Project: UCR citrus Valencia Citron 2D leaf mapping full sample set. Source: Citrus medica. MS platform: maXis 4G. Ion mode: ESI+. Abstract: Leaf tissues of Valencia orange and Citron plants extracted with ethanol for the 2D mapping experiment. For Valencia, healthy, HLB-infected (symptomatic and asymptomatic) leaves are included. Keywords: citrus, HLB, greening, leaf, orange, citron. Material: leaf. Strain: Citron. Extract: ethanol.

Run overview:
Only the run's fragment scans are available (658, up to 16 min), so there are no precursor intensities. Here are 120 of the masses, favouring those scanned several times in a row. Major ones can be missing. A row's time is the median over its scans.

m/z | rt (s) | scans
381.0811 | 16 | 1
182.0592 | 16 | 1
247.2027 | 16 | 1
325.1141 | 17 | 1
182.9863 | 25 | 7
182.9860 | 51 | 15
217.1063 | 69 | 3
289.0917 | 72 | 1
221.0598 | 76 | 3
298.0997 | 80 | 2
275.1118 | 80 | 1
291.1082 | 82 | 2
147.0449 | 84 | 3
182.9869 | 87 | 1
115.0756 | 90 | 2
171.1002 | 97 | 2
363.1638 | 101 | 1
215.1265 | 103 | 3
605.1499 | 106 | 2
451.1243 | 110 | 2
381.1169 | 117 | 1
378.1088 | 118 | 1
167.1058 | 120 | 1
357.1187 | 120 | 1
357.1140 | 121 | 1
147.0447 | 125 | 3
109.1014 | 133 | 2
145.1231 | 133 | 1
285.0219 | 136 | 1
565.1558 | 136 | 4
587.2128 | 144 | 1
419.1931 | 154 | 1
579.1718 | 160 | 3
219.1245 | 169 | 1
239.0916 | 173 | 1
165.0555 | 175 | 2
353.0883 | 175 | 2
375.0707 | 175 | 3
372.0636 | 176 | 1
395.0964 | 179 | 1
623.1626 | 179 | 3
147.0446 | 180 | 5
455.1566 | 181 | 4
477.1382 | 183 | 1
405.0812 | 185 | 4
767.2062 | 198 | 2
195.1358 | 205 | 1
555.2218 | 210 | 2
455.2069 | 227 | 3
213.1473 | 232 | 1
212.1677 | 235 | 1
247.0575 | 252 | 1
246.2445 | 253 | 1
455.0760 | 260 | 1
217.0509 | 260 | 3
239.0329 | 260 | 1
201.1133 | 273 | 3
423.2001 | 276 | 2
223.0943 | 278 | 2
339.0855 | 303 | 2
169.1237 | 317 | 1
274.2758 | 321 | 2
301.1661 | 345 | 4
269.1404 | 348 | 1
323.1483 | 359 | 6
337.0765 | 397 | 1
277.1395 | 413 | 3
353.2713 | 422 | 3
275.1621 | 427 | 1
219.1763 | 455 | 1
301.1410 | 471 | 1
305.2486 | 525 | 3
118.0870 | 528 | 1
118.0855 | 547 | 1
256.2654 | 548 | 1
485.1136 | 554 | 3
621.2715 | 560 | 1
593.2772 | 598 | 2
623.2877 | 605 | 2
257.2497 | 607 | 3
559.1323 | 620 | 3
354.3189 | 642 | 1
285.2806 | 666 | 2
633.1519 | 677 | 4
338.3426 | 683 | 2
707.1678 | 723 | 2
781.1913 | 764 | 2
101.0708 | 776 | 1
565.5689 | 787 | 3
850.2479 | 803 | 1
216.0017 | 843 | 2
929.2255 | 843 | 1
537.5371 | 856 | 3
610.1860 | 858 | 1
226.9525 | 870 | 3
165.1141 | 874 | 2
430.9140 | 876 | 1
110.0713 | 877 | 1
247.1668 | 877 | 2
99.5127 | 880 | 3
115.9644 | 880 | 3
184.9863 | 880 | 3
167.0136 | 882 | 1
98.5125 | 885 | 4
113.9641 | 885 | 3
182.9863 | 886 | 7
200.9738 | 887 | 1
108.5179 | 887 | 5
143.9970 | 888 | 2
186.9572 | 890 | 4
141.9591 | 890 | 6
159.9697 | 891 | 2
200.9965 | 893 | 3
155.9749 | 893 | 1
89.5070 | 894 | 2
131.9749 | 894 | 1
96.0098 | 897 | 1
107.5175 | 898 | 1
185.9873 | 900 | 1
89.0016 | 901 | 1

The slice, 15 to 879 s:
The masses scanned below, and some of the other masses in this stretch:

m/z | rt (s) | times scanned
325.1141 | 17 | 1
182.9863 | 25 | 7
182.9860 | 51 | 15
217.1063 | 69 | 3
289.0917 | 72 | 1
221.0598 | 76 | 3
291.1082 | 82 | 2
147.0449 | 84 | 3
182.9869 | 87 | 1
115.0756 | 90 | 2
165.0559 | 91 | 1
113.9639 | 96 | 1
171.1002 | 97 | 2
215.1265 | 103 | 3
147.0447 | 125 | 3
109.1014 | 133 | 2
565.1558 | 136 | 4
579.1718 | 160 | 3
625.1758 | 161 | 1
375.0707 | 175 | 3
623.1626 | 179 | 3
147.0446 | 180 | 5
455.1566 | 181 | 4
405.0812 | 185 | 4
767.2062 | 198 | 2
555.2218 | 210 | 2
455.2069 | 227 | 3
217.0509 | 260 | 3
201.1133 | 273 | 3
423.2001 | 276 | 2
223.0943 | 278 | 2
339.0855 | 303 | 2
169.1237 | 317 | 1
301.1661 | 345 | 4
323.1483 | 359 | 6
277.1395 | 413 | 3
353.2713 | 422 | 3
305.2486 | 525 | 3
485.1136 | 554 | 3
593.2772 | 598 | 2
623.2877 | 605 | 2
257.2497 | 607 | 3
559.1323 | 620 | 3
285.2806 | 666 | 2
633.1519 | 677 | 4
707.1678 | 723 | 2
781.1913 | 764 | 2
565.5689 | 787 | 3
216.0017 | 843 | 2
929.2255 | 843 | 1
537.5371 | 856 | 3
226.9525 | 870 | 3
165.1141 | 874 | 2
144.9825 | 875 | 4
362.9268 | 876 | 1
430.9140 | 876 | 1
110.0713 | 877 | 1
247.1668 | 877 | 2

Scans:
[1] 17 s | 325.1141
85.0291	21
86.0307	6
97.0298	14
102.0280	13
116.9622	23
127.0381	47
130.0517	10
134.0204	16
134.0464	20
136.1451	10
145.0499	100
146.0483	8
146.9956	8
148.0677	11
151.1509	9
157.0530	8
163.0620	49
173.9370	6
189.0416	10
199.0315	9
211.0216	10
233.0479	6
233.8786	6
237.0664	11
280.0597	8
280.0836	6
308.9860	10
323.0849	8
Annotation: Ion formula C12H21O10+; adduct and structure open.
Fragment ions: 85.0291 = C4H5O2+ | 127.0381 = C6H7O3+ (C6H14O7 lost) | 145.0499 = C6H9O4+ (C6H12O6 lost) | 211.0216 = C9H7O6+

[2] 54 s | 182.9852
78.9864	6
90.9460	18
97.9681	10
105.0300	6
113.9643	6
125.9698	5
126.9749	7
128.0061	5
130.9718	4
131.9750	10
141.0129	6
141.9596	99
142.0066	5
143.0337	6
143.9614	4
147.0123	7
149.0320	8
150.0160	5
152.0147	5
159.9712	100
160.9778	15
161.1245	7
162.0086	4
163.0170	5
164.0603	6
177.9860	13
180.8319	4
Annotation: Likely inorganic or metal-containing ion. This scan alone may not settle the call.

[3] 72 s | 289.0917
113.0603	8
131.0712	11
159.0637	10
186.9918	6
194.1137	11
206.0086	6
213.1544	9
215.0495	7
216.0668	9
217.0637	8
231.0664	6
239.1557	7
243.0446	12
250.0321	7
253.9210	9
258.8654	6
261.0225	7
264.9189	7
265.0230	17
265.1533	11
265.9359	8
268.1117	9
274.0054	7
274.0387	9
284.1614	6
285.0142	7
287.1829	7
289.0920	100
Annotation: Mass differences fit C6H8O6 to 113.0603. Formula: undetermined. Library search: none.

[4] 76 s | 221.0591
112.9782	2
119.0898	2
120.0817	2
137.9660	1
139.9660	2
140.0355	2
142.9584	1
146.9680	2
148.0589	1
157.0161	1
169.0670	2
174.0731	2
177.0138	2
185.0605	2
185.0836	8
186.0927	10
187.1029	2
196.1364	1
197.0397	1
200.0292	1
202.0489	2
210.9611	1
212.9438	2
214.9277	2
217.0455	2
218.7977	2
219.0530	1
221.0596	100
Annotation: Ion formula C10H10ClN4+; adduct and structure open. This scan alone may not settle the call.

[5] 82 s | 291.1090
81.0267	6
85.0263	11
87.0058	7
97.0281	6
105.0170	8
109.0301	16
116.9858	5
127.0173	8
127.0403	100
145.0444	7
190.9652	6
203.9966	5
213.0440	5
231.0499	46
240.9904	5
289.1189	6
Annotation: Ion formula C12H19O8+; adduct and structure open. This scan alone may not settle the call.

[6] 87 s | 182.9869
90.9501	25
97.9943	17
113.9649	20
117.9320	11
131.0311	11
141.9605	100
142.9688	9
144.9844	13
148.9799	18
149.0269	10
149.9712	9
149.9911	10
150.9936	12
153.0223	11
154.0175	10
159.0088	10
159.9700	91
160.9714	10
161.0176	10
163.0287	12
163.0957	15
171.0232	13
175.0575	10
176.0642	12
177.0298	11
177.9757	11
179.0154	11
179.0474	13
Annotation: Tentative composition C9H4NaOS+. This scan alone may not settle the call. Some main peaks are unassigned, so the spectrum may be mixed.

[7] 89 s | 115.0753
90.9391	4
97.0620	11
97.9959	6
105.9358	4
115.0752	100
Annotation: Ion C6H11O2+, likely [M+H]+ of C6H10O2; structure open.

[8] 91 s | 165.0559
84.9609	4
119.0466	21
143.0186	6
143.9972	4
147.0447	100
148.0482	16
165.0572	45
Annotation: Ion formula C9H9O3+; adduct and structure open.
Fragment ions: 147.0447 = C9H7O2+ (H2O lost)

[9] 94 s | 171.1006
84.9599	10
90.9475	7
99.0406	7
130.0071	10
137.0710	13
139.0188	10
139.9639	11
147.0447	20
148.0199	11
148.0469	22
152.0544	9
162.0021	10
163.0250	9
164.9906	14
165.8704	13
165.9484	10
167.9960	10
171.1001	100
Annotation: Ion formula C9H15O3+; adduct and structure open. This scan alone may not settle the call. Some main peaks are unassigned, so the spectrum may be mixed.

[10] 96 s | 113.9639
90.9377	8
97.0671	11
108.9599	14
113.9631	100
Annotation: Reads as iron adduct ion (FeC2H4NO+). This scan alone may not settle the call.

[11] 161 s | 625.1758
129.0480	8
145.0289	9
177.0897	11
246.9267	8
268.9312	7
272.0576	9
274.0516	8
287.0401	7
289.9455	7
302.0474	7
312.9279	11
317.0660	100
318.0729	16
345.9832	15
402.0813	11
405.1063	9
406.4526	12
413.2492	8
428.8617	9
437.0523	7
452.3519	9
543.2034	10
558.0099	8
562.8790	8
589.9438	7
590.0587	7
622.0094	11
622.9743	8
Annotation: Ion formula C28H33O16+; adduct and structure open. Class: Flavonoids.
Fragment ions: 145.0289 = C9H5O2+ | 177.0897 = C11H13O2+ | 287.0401 = C11H11O9+ | 317.0660 = C16H13O7+ | 437.0523 = C15H17O15+ (C13H16O lost)

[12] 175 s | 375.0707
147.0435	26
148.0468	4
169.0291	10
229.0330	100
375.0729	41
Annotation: Ion C16H16NaO9+, likely [M+Na]+ of C16H16O9; structure open.
Fragment ions: 147.0435 = C9H7O2+
Ranked candidates for C16H16O9 [M+Na]+: COC(=O)C(CC(=O)O)C(OC(=O)C=Cc1ccc(O)cc1)C(=O)O (in silico) 0.10 | COC(=O)CC(C(=O)O)C(OC(=O)C=Cc1ccc(O)cc1)C(=O)O 0.09 | none of these 0.81

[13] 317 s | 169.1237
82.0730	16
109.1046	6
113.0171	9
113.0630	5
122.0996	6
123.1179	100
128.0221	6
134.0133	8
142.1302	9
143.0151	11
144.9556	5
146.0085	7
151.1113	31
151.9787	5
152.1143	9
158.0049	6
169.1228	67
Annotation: Ion C10H17O2+, likely [M+H]+ of C10H16O2; structure open. This scan alone may not settle the call.
Fragment ions: 123.1179 = C9H15+ (CH2O2 lost) | 151.1113 = C10H15O+ (H2O lost) | 169.1228 = C10H17O2+ (precursor)
Ranked candidates for C10H16O2 [M+H]+: Geranic acid, CC(C)=CCCC(C)=CC(=O)O 0.28 | Chrysanthemic acid, CC(C)=CC1C(C(=O)O)C1(C)C 0.09 | CC1COC(=O)C2C(C)CCC12 0.08 | 1,2,5,6-Tetrahydrocuminic acid, CC(C)C1=CCC(C(=O)O)CC1 0.04 | none of these 0.51

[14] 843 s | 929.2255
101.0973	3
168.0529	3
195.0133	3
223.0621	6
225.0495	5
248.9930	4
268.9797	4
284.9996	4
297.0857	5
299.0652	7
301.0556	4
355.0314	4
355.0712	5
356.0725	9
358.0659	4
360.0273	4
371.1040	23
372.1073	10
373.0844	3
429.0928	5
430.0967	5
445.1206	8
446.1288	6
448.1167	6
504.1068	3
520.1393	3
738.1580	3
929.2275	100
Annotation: Likely siloxane background ion. This scan alone may not settle the call.

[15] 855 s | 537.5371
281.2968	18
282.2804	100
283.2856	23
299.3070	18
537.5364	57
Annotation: [M+H]+ of C34H68N2O2; a weak lead is N-[2-(hexadecanoylamino)ethyl]hexadecanamide, CCCCCCCCCCCCCCCC(=O)NCCNC(=O)CCCCCCCCCCCCCCC or something close to it.
Fragment ions: 282.2804 = C18H36NO+ | 299.3070 = C18H39N2O+ | 537.5364 = C34H69N2O2+ (precursor)

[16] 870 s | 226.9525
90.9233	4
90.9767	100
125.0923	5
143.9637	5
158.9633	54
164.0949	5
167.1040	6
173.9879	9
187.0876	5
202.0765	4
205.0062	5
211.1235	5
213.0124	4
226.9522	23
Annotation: Likely salt cluster ion.

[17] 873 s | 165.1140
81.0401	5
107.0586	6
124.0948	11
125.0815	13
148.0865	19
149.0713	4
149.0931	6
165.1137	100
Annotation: Tentative composition C8H13N4+.
Fragment ions: 125.0815 = C5H9N4+ (C3H4 lost) | 148.0865 = C8H10N3+ (NH3 lost) | 165.1137 = C8H13N4+ (precursor)

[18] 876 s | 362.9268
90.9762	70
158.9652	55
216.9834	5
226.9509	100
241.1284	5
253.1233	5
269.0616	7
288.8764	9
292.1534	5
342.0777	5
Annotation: Likely salt cluster ion.

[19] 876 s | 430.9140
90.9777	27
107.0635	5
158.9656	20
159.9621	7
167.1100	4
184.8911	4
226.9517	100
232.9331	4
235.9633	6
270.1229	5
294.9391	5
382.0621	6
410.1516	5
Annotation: Likely salt cluster ion.

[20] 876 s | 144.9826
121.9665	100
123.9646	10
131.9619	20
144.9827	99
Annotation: Likely inorganic or metal-containing ion. This scan alone may not settle the call.

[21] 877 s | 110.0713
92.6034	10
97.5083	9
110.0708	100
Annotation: Tentative composition C5H8N3+. This scan alone may not settle the call.

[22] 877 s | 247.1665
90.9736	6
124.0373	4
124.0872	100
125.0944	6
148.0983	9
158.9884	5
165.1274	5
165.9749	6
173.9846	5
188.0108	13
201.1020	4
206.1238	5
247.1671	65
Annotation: Ion formula C12H19N6+; adduct and structure open. This scan alone may not settle the call.
Fragment ions: 124.0872 = C6H10N3+ (C6H9N3 lost) | 247.1671 = C12H19N6+ (precursor)

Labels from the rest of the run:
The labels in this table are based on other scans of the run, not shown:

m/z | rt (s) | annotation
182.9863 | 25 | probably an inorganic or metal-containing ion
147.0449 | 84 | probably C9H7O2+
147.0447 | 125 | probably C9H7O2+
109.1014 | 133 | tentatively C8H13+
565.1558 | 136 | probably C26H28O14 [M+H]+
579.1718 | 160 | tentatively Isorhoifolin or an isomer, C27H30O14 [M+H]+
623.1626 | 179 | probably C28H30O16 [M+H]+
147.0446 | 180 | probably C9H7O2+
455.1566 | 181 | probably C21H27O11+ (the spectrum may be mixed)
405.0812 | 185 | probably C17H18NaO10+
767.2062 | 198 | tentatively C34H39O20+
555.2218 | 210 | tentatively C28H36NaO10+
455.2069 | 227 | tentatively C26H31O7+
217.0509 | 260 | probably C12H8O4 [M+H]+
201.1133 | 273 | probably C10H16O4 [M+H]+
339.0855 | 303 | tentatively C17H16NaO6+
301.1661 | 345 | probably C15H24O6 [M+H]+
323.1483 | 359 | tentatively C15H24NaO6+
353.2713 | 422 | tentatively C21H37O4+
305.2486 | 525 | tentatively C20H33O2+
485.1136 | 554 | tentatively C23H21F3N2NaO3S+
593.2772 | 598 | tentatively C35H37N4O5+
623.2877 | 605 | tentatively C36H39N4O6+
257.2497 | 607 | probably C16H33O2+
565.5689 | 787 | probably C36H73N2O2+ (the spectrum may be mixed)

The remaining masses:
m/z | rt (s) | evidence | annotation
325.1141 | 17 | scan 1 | C12H21O10+
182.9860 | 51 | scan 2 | probably an inorganic or metal-containing ion
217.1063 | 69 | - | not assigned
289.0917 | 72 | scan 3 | not assigned
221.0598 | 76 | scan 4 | probably C10H10ClN4+
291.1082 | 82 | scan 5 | probably C12H19O8+
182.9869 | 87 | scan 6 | tentatively C9H4NaOS+ (the spectrum may be mixed)
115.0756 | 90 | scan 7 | probably C6H10O2 [M+H]+
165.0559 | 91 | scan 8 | C9H9O3+
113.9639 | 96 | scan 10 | probably an iron adduct ion
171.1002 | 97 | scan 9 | probably C9H15O3+ (the spectrum may be mixed)
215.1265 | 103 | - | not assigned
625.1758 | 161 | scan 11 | C28H33O16+
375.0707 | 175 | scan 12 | probably C16H16O9 [M+Na]+
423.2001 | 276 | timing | probably [2M+Na]+ of the molecule that gives 201.1133 (C10H16O4)
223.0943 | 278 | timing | probably [M+Na]+ of the molecule that gives 201.1133 (C10H16O4)
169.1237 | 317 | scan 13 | probably C10H16O2 [M+H]+
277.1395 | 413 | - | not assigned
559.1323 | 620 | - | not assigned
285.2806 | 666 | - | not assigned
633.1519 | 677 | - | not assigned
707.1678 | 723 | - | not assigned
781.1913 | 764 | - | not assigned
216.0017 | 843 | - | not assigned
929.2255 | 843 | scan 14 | probably a siloxane background ion
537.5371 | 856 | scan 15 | tentatively N-[2-(hexadecanoylamino)ethyl]hexadecanamide or an isomer, C34H68N2O2 [M+H]+, usually a lab contaminant
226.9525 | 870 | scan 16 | probably a salt cluster ion
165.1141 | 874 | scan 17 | tentatively C8H13N4+
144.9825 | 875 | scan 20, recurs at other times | probably an inorganic or metal-containing ion (perhaps background, or a peak's tail)
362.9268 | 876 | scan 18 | probably a salt cluster ion
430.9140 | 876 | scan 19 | probably a salt cluster ion
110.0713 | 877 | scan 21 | tentatively C5H8N3+
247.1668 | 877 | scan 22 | probably C12H19N6+

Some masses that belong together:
- At 273 s, 3 masses probably come from one molecule, C10H16O4: 201.1133 [M+H]+, 223.0943 [M+Na]+ and 423.2001 [2M+Na]+.